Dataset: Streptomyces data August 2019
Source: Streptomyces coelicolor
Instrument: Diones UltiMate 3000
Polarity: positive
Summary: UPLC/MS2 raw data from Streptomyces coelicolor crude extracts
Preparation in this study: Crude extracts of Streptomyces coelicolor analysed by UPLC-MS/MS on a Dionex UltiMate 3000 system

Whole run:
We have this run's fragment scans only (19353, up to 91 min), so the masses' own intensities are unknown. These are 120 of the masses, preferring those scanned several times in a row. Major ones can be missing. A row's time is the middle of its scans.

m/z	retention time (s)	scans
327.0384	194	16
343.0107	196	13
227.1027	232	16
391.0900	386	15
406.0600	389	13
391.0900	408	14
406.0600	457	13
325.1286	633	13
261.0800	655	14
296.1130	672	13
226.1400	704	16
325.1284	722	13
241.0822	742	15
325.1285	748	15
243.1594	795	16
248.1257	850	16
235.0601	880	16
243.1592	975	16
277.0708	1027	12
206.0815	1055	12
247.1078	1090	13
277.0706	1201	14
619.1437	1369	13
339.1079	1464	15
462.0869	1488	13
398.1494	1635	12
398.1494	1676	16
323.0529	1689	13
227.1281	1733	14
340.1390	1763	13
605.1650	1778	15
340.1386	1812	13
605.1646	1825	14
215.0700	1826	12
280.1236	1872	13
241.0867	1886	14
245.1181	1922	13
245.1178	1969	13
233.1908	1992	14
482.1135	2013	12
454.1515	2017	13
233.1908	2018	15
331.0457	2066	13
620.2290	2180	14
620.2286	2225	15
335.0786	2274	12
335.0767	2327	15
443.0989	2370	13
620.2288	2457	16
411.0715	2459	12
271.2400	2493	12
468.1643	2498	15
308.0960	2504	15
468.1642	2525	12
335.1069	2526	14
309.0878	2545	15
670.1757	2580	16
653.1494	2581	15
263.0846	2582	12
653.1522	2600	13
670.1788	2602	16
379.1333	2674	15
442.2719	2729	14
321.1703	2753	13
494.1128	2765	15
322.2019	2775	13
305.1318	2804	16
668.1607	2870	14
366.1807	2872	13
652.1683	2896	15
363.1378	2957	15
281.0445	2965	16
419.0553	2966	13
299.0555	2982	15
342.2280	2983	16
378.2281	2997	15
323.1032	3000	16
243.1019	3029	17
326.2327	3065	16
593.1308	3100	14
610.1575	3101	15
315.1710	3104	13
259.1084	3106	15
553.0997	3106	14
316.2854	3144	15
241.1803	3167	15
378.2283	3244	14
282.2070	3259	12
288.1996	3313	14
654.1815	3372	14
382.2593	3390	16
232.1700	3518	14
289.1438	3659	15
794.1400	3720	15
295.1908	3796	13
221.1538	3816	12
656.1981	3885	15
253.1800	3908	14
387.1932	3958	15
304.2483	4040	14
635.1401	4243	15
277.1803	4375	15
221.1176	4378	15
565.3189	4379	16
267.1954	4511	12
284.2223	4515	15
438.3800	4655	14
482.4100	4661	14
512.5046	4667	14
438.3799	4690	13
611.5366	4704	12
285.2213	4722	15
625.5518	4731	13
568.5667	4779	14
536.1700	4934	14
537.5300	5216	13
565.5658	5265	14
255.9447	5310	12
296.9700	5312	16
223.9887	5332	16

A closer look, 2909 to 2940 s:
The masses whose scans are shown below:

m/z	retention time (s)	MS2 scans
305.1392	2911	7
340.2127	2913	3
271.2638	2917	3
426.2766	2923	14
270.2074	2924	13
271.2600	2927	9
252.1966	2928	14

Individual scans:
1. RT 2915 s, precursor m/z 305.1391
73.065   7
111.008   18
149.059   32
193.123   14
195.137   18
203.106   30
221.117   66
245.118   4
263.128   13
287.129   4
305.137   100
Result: C17H21O5+; most likely C17H20O5 as [M+H]+. No structure assigned. Confidence 0.71.
Peak assignments:
  305.137 precursor
  287.129 C17H19O4+ (loss of H2O)
  263.128 C15H19O4+ (loss of C2H2O)
  245.118 C15H17O3+ (loss of C2H4O2)
  221.117 C13H17O3+ (loss of C4H4O2)
  203.106 C13H15O2+
  193.123 C12H17O2+
  149.059 C9H9O2+
  111.008 C5H3O3+
  73.065 C4H9O+

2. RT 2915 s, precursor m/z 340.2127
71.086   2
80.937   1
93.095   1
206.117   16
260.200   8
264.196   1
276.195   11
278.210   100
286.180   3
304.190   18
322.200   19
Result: C18H30NO5+; most likely C18H29NO5 as [M+H]+. No structure assigned. Confidence 0.94.
Peak assignments:
  322.200 C18H28NO4+ (loss of H2O)
  304.190 C18H26NO3+ (loss of 2 H2O)
  278.210 C17H28NO2+ (loss of CH2O3)
  276.195 C17H26NO2+ (loss of CH2O2 + H2O)
  260.200 C17H26NO+ (loss of CH4O4)
  206.117 C12H16NO2+

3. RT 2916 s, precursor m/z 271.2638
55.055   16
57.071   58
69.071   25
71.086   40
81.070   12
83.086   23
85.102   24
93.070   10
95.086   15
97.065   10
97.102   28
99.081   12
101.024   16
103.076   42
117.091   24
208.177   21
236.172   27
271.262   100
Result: C17H35O2+; most likely C17H34O2 as [M+H]+. No structure assigned. Confidence 0.95. Class: Fatty Acyls.
Ranked candidates for C17H34O2 [M+H]+:
  Methyl hexadecanoate, CCCCCCCCCCCCCCCC(=O)OC (37%)
  none of these (63%)
Peak assignments:
  271.262 precursor
  117.091 C6H13O2+
  103.076 C5H11O2+
  99.081 C6H11O+
  97.102 C7H13+
  97.065 C6H9O+
  95.086 C7H11+
  93.070 C7H9+
  85.102 C6H13+
  83.086 C6H11+
  81.070 C6H9+
  71.086 C5H11+
  69.071 C5H9+
  57.071 C4H9+
  55.055 C4H7+

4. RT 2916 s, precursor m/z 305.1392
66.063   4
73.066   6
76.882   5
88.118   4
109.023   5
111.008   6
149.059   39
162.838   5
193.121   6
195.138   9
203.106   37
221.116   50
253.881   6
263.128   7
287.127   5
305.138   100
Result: C17H21O5+; most likely C17H20O5 as [M+H]+. No structure assigned. Confidence 0.70.
Peak assignments:
  305.138 precursor
  287.127 C17H19O4+ (loss of H2O)
  263.128 C15H19O4+ (loss of C2H2O)
  221.116 C13H17O3+ (loss of C4H4O2)
  203.106 C13H15O2+
  193.121 C12H17O2+
  149.059 C9H9O2+
  111.008 C5H3O3+
  73.066 C4H9O+

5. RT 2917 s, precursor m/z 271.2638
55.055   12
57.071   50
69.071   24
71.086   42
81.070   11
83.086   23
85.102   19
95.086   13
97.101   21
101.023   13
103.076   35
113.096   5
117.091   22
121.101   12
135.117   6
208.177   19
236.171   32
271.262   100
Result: C17H35O2+; most likely C17H34O2 as [M+H]+. No structure assigned. Confidence 0.94. Class: Fatty Acyls.
Ranked candidates for C17H34O2 [M+H]+:
  Methyl hexadecanoate, CCCCCCCCCCCCCCCC(=O)OC (36%)
  none of these (64%)
Peak assignments:
  271.262 precursor
  135.117 C10H15+
  121.101 C9H13+
  117.091 C6H13O2+
  113.096 C7H13O+
  103.076 C5H11O2+
  97.101 C7H13+
  95.086 C7H11+
  85.102 C6H13+
  83.086 C6H11+
  81.070 C6H9+
  71.086 C5H11+
  69.071 C5H9+
  57.071 C4H9+
  55.055 C4H7+

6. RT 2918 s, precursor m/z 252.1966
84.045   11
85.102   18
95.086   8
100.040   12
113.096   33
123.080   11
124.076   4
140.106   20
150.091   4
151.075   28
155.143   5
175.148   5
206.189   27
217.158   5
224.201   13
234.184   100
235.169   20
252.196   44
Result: Ion formula C15H26NO2+; adduct and structure open. Confidence 0.99.
Peak assignments:
  252.196 precursor
  235.169 C15H23O2+ (loss of NH3)
  234.184 C15H24NO+ (loss of H2O)
  224.201 C14H26NO+ (loss of CO)
  217.158 C15H21O+ (loss of H2O + NH3)
  206.189 C14H24N+ (loss of CH2O2)
  175.148 C13H19+ (loss of C2H7NO2)
  155.143 C10H19O+ (loss of C5H7NO)
  151.075 C9H11O2+
  150.091 C9H12NO+
  140.106 C8H14NO+
  124.076 C7H10NO+
  123.080 C8H11O+
  113.096 C7H13O+
  100.040 C4H6NO2+
  85.102 C6H13+
  84.045 C4H6NO+

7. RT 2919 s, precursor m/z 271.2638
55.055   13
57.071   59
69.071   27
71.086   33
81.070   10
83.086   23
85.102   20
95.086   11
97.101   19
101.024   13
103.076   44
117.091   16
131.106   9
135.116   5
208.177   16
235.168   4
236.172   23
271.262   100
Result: C17H35O2+; most likely C17H34O2 as [M+H]+. No structure assigned. Confidence 0.96. Class: Fatty Acyls.
Ranked candidates for C17H34O2 [M+H]+:
  Methyl hexadecanoate, CCCCCCCCCCCCCCCC(=O)OC (37%)
  none of these (63%)
Peak assignments:
  271.262 precursor
  135.116 C10H15+
  131.106 C7H15O2+
  117.091 C6H13O2+
  103.076 C5H11O2+
  97.101 C7H13+
  95.086 C7H11+
  85.102 C6H13+
  83.086 C6H11+
  81.070 C6H9+
  71.086 C5H11+
  69.071 C5H9+
  57.071 C4H9+
  55.055 C4H7+

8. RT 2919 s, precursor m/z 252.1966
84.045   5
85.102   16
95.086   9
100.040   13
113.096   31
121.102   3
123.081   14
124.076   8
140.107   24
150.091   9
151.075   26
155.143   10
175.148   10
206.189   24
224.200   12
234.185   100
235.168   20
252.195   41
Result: Ion formula C15H26NO2+; adduct and structure open. Confidence 0.99.
Peak assignments:
  252.195 precursor
  235.168 C15H23O2+ (loss of NH3)
  234.185 C15H24NO+ (loss of H2O)
  224.200 C14H26NO+ (loss of CO)
  206.189 C14H24N+ (loss of CH2O2)
  175.148 C13H19+ (loss of C2H7NO2)
  155.143 C10H19O+ (loss of C5H7NO)
  151.075 C9H11O2+
  150.091 C9H12NO+
  140.107 C8H14NO+
  124.076 C7H10NO+
  123.081 C8H11O+
  113.096 C7H13O+
  100.040 C4H6NO2+
  95.086 C7H11+
  85.102 C6H13+
  84.045 C4H6NO+

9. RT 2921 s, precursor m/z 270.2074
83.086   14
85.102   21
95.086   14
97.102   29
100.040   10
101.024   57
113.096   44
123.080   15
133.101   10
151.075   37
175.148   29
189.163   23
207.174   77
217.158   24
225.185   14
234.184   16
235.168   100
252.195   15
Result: Best ion formula, uncertain: C15H28NO3+. Another ion of the same compound would help confirm this. Confidence 0.81.
Peak assignments:
  252.195 C15H26NO2+ (loss of H2O)
  235.168 C15H23O2+ (loss of H2O + NH3)
  234.184 C15H24NO+ (loss of 2 H2O)
  225.185 C14H25O2+ (loss of CH3NO)
  217.158 C15H21O+ (loss of 2 H2O + NH3)
  207.174 C14H23O+ (loss of CH5NO2)
  189.163 C14H21+
  175.148 C13H19+
  133.101 C10H13+
  123.080 C8H11O+
  113.096 C7H13O+
  101.024 C4H5O3+
  100.040 C4H6NO2+
  97.102 C7H13+
  95.086 C7H11+
  85.102 C6H13+
  83.086 C6H11+

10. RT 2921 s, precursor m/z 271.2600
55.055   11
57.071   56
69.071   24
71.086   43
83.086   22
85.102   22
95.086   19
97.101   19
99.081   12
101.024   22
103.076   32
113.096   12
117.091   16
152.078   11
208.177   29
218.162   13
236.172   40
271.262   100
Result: By mass alone: 71.086 C5H11+, 69.071 C5H9+, 57.071 C4H9+.

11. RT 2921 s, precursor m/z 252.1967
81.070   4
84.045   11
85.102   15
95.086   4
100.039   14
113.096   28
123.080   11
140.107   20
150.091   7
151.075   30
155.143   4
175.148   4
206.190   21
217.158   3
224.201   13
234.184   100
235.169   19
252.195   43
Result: Ion formula C15H26NO2+; adduct and structure open. Confidence 0.99.
Peak assignments:
  252.195 precursor
  235.169 C15H23O2+ (loss of NH3)
  234.184 C15H24NO+ (loss of H2O)
  224.201 C14H26NO+ (loss of CO)
  206.190 C14H24N+ (loss of CH2O2)
  151.075 C9H11O2+
  150.091 C9H12NO+
  140.107 C8H14NO+
  123.080 C8H11O+
  113.096 C7H13O+
  100.039 C4H6NO2+
  95.086 C7H11+
  85.102 C6H13+
  84.045 C4H6NO+
  81.070 C6H9+

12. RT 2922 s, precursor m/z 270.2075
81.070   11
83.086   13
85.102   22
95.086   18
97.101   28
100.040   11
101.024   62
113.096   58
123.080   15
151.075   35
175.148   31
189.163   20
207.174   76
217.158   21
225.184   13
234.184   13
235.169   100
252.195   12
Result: Best ion formula, uncertain: C15H28NO3+. Another ion of the same compound would help confirm this. Confidence 0.81.
Peak assignments:
  252.195 C15H26NO2+ (loss of H2O)
  235.169 C15H23O2+ (loss of H2O + NH3)
  234.184 C15H24NO+ (loss of 2 H2O)
  225.184 C14H25O2+ (loss of CH3NO)
  217.158 C15H21O+ (loss of 2 H2O + NH3)
  207.174 C14H23O+ (loss of CH5NO2)
  189.163 C14H21+
  175.148 C13H19+
  123.080 C8H11O+
  113.096 C7H13O+
  101.024 C4H5O3+
  100.040 C4H6NO2+
  97.101 C7H13+
  95.086 C7H11+
  85.102 C6H13+
  83.086 C6H11+
  81.070 C6H9+

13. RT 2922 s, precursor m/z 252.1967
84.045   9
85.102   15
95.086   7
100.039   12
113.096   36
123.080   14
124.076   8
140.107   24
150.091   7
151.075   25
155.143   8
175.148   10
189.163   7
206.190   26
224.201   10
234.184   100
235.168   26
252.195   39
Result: Ion formula C15H26NO2+; adduct and structure open. Confidence 0.99.
Peak assignments:
  252.195 precursor
  235.168 C15H23O2+ (loss of NH3)
  234.184 C15H24NO+ (loss of H2O)
  224.201 C14H26NO+ (loss of CO)
  206.190 C14H24N+ (loss of CH2O2)
  189.163 C14H21+ (loss of CH5NO2)
  175.148 C13H19+ (loss of C2H7NO2)
  155.143 C10H19O+ (loss of C5H7NO)
  151.075 C9H11O2+
  150.091 C9H12NO+
  140.107 C8H14NO+
  124.076 C7H10NO+
  123.080 C8H11O+
  113.096 C7H13O+
  100.039 C4H6NO2+
  95.086 C7H11+
  85.102 C6H13+
  84.045 C4H6NO+

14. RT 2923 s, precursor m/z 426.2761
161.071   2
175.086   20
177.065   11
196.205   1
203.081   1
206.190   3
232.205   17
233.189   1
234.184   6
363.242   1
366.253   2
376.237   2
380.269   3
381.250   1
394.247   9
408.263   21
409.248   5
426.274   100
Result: Formula only (level 4): C25H35N3O3, [M+H]+.
Peak assignments:
  426.274 precursor
  409.248 C25H33N2O3+ (loss of NH3)
  408.263 C25H34N3O2+ (loss of H2O)
  394.247 C24H32N3O2+ (loss of CH4O)
  380.269 C24H34N3O+ (loss of CH2O2)
  376.237 C24H30N3O+
  366.253 C23H32N3O+ (loss of C2H4O2)
  363.242 C24H31N2O+ (loss of CH5NO2)
  234.184 C15H24NO+
  233.189 C16H25O+
  232.205 C16H26N+
  206.190 C14H24N+
  203.081 C11H11N2O2+
  196.205 C13H26N+
  177.065 C9H9N2O2+
  175.086 C10H11N2O+
  161.071 C9H9N2O+

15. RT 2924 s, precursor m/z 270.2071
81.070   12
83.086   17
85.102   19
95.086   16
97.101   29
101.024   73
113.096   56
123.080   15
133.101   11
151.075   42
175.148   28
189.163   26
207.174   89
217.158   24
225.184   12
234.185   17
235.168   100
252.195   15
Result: Ion formula C15H28NO3+; adduct and structure open. Another ion of the same compound would help confirm this. Confidence 0.93.
Peak assignments:
  252.195 C15H26NO2+ (loss of H2O)
  235.168 C15H23O2+ (loss of H2O + NH3)
  234.185 C15H24NO+ (loss of 2 H2O)
  225.184 C14H25O2+ (loss of CH3NO)
  217.158 C15H21O+ (loss of 2 H2O + NH3)
  207.174 C14H23O+ (loss of CH5NO2)
  189.163 C14H21+
  175.148 C13H19+
  133.101 C10H13+
  123.080 C8H11O+
  113.096 C7H13O+
  101.024 C4H5O3+
  97.101 C7H13+
  95.086 C7H11+
  85.102 C6H13+
  83.086 C6H11+
  81.070 C6H9+

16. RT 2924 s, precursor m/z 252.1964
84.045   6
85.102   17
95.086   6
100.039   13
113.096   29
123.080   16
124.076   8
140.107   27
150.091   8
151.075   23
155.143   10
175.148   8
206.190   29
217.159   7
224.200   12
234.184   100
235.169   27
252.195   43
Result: Ion formula C15H26NO2+; adduct and structure open. Confidence 0.99.
Peak assignments:
  252.195 precursor
  235.169 C15H23O2+ (loss of NH3)
  234.184 C15H24NO+ (loss of H2O)
  224.200 C14H26NO+ (loss of CO)
  217.159 C15H21O+ (loss of H2O + NH3)
  206.190 C14H24N+ (loss of CH2O2)
  175.148 C13H19+ (loss of C2H7NO2)
  155.143 C10H19O+ (loss of C5H7NO)
  151.075 C9H11O2+
  150.091 C9H12NO+
  140.107 C8H14NO+
  124.076 C7H10NO+
  123.080 C8H11O+
  113.096 C7H13O+
  100.039 C4H6NO2+
  95.086 C7H11+
  85.102 C6H13+
  84.045 C4H6NO+

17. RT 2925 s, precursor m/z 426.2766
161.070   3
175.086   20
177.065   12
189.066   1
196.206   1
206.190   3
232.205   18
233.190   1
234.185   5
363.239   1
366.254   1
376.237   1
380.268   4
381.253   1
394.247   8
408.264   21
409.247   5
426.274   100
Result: Losses from the precursor: H2O to 408.264. Tentative formulas, best first: C25H36N3O3+ 0.70. Top candidate: [M+H]+ of C25H35N3O3. Under C25H36N3O3+: assigned ions: 409.247 C25H33N2O3+, 408.264 C25H34N3O2+, 394.247 C24H32N3O2+, 381.253 C24H33N2O2+, 380.268 C24H34N3O+, 376.237 C24H30N3O+, 366.254 C23H32N3O+, 234.185 C15H24NO+, 233.190 C16H25O+, 232.205 C16H26N+, 206.190 C14H24N+, 196.206 C13H26N+, 189.066 C10H9N2O2+, 177.065 C9H9N2O2+, 175.086 C10H11N2O+, 161.070 C9H9N2O+.

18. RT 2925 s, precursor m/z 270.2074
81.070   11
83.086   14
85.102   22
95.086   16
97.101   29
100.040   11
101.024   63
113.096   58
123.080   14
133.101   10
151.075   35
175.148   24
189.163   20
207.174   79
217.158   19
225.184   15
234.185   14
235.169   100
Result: Best ion formula, uncertain: C15H28NO3+. Another ion of the same compound would help confirm this. Confidence 0.84.
Peak assignments:
  235.169 C15H23O2+ (loss of H2O + NH3)
  234.185 C15H24NO+ (loss of 2 H2O)
  225.184 C14H25O2+ (loss of CH3NO)
  217.158 C15H21O+ (loss of 2 H2O + NH3)
  207.174 C14H23O+ (loss of CH5NO2)
  189.163 C14H21+
  175.148 C13H19+
  133.101 C10H13+
  123.080 C8H11O+
  113.096 C7H13O+
  101.024 C4H5O3+
  100.040 C4H6NO2+
  97.101 C7H13+
  95.086 C7H11+
  85.102 C6H13+
  83.086 C6H11+
  81.070 C6H9+

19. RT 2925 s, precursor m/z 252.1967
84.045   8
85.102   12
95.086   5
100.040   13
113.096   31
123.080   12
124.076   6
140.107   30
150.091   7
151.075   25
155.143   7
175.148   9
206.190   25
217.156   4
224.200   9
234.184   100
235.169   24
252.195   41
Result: Ion formula C15H26NO2+; adduct and structure open. Confidence 0.99.
Peak assignments:
  252.195 precursor
  235.169 C15H23O2+ (loss of NH3)
  234.184 C15H24NO+ (loss of H2O)
  224.200 C14H26NO+ (loss of CO)
  206.190 C14H24N+ (loss of CH2O2)
  175.148 C13H19+ (loss of C2H7NO2)
  155.143 C10H19O+ (loss of C5H7NO)
  151.075 C9H11O2+
  150.091 C9H12NO+
  140.107 C8H14NO+
  124.076 C7H10NO+
  123.080 C8H11O+
  113.096 C7H13O+
  100.040 C4H6NO2+
  95.086 C7H11+
  85.102 C6H13+
  84.045 C4H6NO+

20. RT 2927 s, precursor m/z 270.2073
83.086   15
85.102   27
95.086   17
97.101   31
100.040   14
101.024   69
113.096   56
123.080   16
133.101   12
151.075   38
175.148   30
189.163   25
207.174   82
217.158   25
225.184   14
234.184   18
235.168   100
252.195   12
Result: Best ion formula, uncertain: C15H28NO3+. Another ion of the same compound would help confirm this. Confidence 0.88.
Peak assignments:
  252.195 C15H26NO2+ (loss of H2O)
  235.168 C15H23O2+ (loss of H2O + NH3)
  234.184 C15H24NO+ (loss of 2 H2O)
  225.184 C14H25O2+ (loss of CH3NO)
  217.158 C15H21O+ (loss of 2 H2O + NH3)
  207.174 C14H23O+ (loss of CH5NO2)
  189.163 C14H21+
  175.148 C13H19+
  133.101 C10H13+
  123.080 C8H11O+
  113.096 C7H13O+
  101.024 C4H5O3+
  100.040 C4H6NO2+
  97.101 C7H13+
  95.086 C7H11+
  85.102 C6H13+
  83.086 C6H11+

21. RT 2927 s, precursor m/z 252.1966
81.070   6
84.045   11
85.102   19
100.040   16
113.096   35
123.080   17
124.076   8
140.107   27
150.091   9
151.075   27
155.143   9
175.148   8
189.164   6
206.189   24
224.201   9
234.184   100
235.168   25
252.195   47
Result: Ion formula C15H26NO2+; adduct and structure open. Confidence 0.99.
Peak assignments:
  252.195 precursor
  235.168 C15H23O2+ (loss of NH3)
  234.184 C15H24NO+ (loss of H2O)
  224.201 C14H26NO+ (loss of CO)
  206.189 C14H24N+ (loss of CH2O2)
  189.164 C14H21+ (loss of CH5NO2)
  175.148 C13H19+ (loss of C2H7NO2)
  155.143 C10H19O+ (loss of C5H7NO)
  151.075 C9H11O2+
  150.091 C9H12NO+
  140.107 C8H14NO+
  124.076 C7H10NO+
  123.080 C8H11O+
  113.096 C7H13O+
  100.040 C4H6NO2+
  85.102 C6H13+
  84.045 C4H6NO+
  81.070 C6H9+

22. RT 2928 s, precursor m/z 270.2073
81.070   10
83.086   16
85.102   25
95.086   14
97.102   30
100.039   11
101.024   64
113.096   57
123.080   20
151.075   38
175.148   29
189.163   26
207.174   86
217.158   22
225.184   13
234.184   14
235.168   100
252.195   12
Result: Best ion formula, uncertain: C15H28NO3+. Another ion of the same compound would help confirm this. Confidence 0.87.
Peak assignments:
  252.195 C15H26NO2+ (loss of H2O)
  235.168 C15H23O2+ (loss of H2O + NH3)
  234.184 C15H24NO+ (loss of 2 H2O)
  225.184 C14H25O2+ (loss of CH3NO)
  217.158 C15H21O+ (loss of 2 H2O + NH3)
  207.174 C14H23O+ (loss of CH5NO2)
  189.163 C14H21+
  175.148 C13H19+
  123.080 C8H11O+
  113.096 C7H13O+
  101.024 C4H5O3+
  100.039 C4H6NO2+
  97.102 C7H13+
  95.086 C7H11+
  85.102 C6H13+
  83.086 C6H11+
  81.070 C6H9+

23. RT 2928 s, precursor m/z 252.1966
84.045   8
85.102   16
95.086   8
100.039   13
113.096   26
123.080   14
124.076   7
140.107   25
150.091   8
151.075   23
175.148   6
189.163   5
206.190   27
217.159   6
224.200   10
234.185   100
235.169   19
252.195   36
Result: Ion formula C15H26NO2+; adduct and structure open. Confidence 0.99.
Peak assignments:
  252.195 precursor
  235.169 C15H23O2+ (loss of NH3)
  234.185 C15H24NO+ (loss of H2O)
  224.200 C14H26NO+ (loss of CO)
  217.159 C15H21O+ (loss of H2O + NH3)
  206.190 C14H24N+ (loss of CH2O2)
  189.163 C14H21+ (loss of CH5NO2)
  175.148 C13H19+ (loss of C2H7NO2)
  151.075 C9H11O2+
  150.091 C9H12NO+
  140.107 C8H14NO+
  124.076 C7H10NO+
  123.080 C8H11O+
  113.096 C7H13O+
  100.039 C4H6NO2+
  95.086 C7H11+
  85.102 C6H13+
  84.045 C4H6NO+

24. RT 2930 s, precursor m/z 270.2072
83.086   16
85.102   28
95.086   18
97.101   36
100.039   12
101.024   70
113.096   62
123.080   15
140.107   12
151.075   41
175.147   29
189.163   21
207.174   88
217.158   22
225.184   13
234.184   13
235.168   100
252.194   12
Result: Best ion formula, uncertain: C15H28NO3+. Another ion of the same compound would help confirm this. Confidence 0.88.
Peak assignments:
  252.194 C15H26NO2+ (loss of H2O)
  235.168 C15H23O2+ (loss of H2O + NH3)
  234.184 C15H24NO+ (loss of 2 H2O)
  225.184 C14H25O2+ (loss of CH3NO)
  217.158 C15H21O+ (loss of 2 H2O + NH3)
  207.174 C14H23O+ (loss of CH5NO2)
  189.163 C14H21+
  175.147 C13H19+
  140.107 C8H14NO+
  123.080 C8H11O+
  113.096 C7H13O+
  101.024 C4H5O3+
  100.039 C4H6NO2+
  97.101 C7H13+
  95.086 C7H11+
  85.102 C6H13+
  83.086 C6H11+

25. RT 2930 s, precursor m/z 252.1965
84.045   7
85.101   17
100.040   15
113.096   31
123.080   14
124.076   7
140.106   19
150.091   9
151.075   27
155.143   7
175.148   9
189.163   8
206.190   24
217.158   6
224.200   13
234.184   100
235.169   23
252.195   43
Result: Ion formula C15H26NO2+; adduct and structure open. Confidence 0.99.
Peak assignments:
  252.195 precursor
  235.169 C15H23O2+ (loss of NH3)
  234.184 C15H24NO+ (loss of H2O)
  224.200 C14H26NO+ (loss of CO)
  217.158 C15H21O+ (loss of H2O + NH3)
  206.190 C14H24N+ (loss of CH2O2)
  189.163 C14H21+ (loss of CH5NO2)
  175.148 C13H19+ (loss of C2H7NO2)
  155.143 C10H19O+ (loss of C5H7NO)
  151.075 C9H11O2+
  150.091 C9H12NO+
  140.106 C8H14NO+
  124.076 C7H10NO+
  123.080 C8H11O+
  113.096 C7H13O+
  100.040 C4H6NO2+
  85.101 C6H13+
  84.045 C4H6NO+

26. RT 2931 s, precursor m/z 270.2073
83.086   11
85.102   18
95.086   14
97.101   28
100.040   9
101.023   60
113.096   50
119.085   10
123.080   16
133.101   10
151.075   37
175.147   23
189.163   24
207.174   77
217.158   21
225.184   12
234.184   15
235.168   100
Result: Best ion formula, uncertain: C15H28NO3+. Another ion of the same compound would help confirm this. Confidence 0.87.
Peak assignments:
  235.168 C15H23O2+ (loss of H2O + NH3)
  234.184 C15H24NO+ (loss of 2 H2O)
  225.184 C14H25O2+ (loss of CH3NO)
  217.158 C15H21O+ (loss of 2 H2O + NH3)
  207.174 C14H23O+ (loss of CH5NO2)
  189.163 C14H21+
  175.147 C13H19+
  133.101 C10H13+
  123.080 C8H11O+
  119.085 C9H11+
  113.096 C7H13O+
  101.023 C4H5O3+
  100.040 C4H6NO2+
  97.101 C7H13+
  95.086 C7H11+
  85.102 C6H13+
  83.086 C6H11+

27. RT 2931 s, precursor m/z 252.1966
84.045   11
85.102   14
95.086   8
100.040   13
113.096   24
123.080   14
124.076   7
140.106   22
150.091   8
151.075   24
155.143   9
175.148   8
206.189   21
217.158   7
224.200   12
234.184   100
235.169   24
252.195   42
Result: Ion formula C15H26NO2+; adduct and structure open. Confidence 0.99.
Peak assignments:
  252.195 precursor
  235.169 C15H23O2+ (loss of NH3)
  234.184 C15H24NO+ (loss of H2O)
  224.200 C14H26NO+ (loss of CO)
  217.158 C15H21O+ (loss of H2O + NH3)
  206.189 C14H24N+ (loss of CH2O2)
  175.148 C13H19+ (loss of C2H7NO2)
  155.143 C10H19O+ (loss of C5H7NO)
  151.075 C9H11O2+
  150.091 C9H12NO+
  140.106 C8H14NO+
  124.076 C7H10NO+
  123.080 C8H11O+
  113.096 C7H13O+
  100.040 C4H6NO2+
  95.086 C7H11+
  85.102 C6H13+
  84.045 C4H6NO+

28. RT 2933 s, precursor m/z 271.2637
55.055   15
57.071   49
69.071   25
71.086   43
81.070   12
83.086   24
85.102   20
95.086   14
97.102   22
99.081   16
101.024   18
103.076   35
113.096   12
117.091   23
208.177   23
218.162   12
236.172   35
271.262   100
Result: C17H35O2+; most likely C17H34O2 as [M+H]+. No structure assigned. Confidence 0.93. Class: Fatty Acyls.
Ranked candidates for C17H34O2 [M+H]+:
  Methyl hexadecanoate, CCCCCCCCCCCCCCCC(=O)OC (36%)
  none of these (64%)
Peak assignments:
  271.262 precursor
  117.091 C6H13O2+
  113.096 C7H13O+
  103.076 C5H11O2+
  99.081 C6H11O+
  97.102 C7H13+
  95.086 C7H11+
  85.102 C6H13+
  83.086 C6H11+
  81.070 C6H9+
  71.086 C5H11+
  69.071 C5H9+
  57.071 C4H9+
  55.055 C4H7+

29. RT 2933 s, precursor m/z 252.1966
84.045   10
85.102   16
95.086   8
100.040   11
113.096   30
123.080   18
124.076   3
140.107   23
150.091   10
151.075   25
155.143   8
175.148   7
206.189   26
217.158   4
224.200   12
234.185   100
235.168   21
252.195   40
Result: Ion formula C15H26NO2+; adduct and structure open. Confidence 0.99.
Peak assignments:
  252.195 precursor
  235.168 C15H23O2+ (loss of NH3)
  234.185 C15H24NO+ (loss of H2O)
  224.200 C14H26NO+ (loss of CO)
  206.189 C14H24N+ (loss of CH2O2)
  175.148 C13H19+ (loss of C2H7NO2)
  155.143 C10H19O+ (loss of C5H7NO)
  151.075 C9H11O2+
  150.091 C9H12NO+
  140.107 C8H14NO+
  123.080 C8H11O+
  113.096 C7H13O+
  100.040 C4H6NO2+
  95.086 C7H11+
  85.102 C6H13+
  84.045 C4H6NO+

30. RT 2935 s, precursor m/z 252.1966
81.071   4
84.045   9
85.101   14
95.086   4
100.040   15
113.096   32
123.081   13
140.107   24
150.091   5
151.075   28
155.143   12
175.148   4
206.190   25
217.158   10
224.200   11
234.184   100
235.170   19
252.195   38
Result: Ion formula C15H26NO2+; adduct and structure open. Confidence 0.99.
Peak assignments:
  252.195 precursor
  235.170 C15H23O2+ (loss of NH3)
  234.184 C15H24NO+ (loss of H2O)
  224.200 C14H26NO+ (loss of CO)
  217.158 C15H21O+ (loss of H2O + NH3)
  206.190 C14H24N+ (loss of CH2O2)
  175.148 C13H19+ (loss of C2H7NO2)
  155.143 C10H19O+ (loss of C5H7NO)
  151.075 C9H11O2+
  150.091 C9H12NO+
  140.107 C8H14NO+
  123.081 C8H11O+
  113.096 C7H13O+
  100.040 C4H6NO2+
  85.101 C6H13+
  84.045 C4H6NO+

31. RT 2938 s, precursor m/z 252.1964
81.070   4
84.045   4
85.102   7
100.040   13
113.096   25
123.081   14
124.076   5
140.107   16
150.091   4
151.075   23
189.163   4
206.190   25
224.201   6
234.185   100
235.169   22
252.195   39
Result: Ion formula C15H26NO2+; adduct and structure open. Confidence 0.99.
Peak assignments:
  252.195 precursor
  235.169 C15H23O2+ (loss of NH3)
  234.185 C15H24NO+ (loss of H2O)
  224.201 C14H26NO+ (loss of CO)
  206.190 C14H24N+ (loss of CH2O2)
  151.075 C9H11O2+
  140.107 C8H14NO+
  124.076 C7H10NO+
  123.081 C8H11O+
  113.096 C7H13O+
  100.040 C4H6NO2+
  85.102 C6H13+
  81.070 C6H9+

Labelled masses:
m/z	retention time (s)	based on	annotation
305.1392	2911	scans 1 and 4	probably C17H20O5 [M+H]+
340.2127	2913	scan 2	probably C18H29NO5 [M+H]+
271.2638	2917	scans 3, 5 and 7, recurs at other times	probably C17H34O2 [M+H]+ (perhaps background, or a peak's tail)
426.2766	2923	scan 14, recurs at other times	probably C25H35N3O3 [M+H]+ (perhaps background, or a peak's tail)
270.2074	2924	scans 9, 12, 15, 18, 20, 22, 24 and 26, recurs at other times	tentatively C15H28NO3+ (perhaps background, or a peak's tail)
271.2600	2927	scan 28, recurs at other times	probably C17H34O2 [M+H]+ (perhaps background, or a peak's tail)
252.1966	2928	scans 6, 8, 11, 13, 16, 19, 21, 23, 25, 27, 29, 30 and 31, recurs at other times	C15H26NO2+ (perhaps background, or a peak's tail)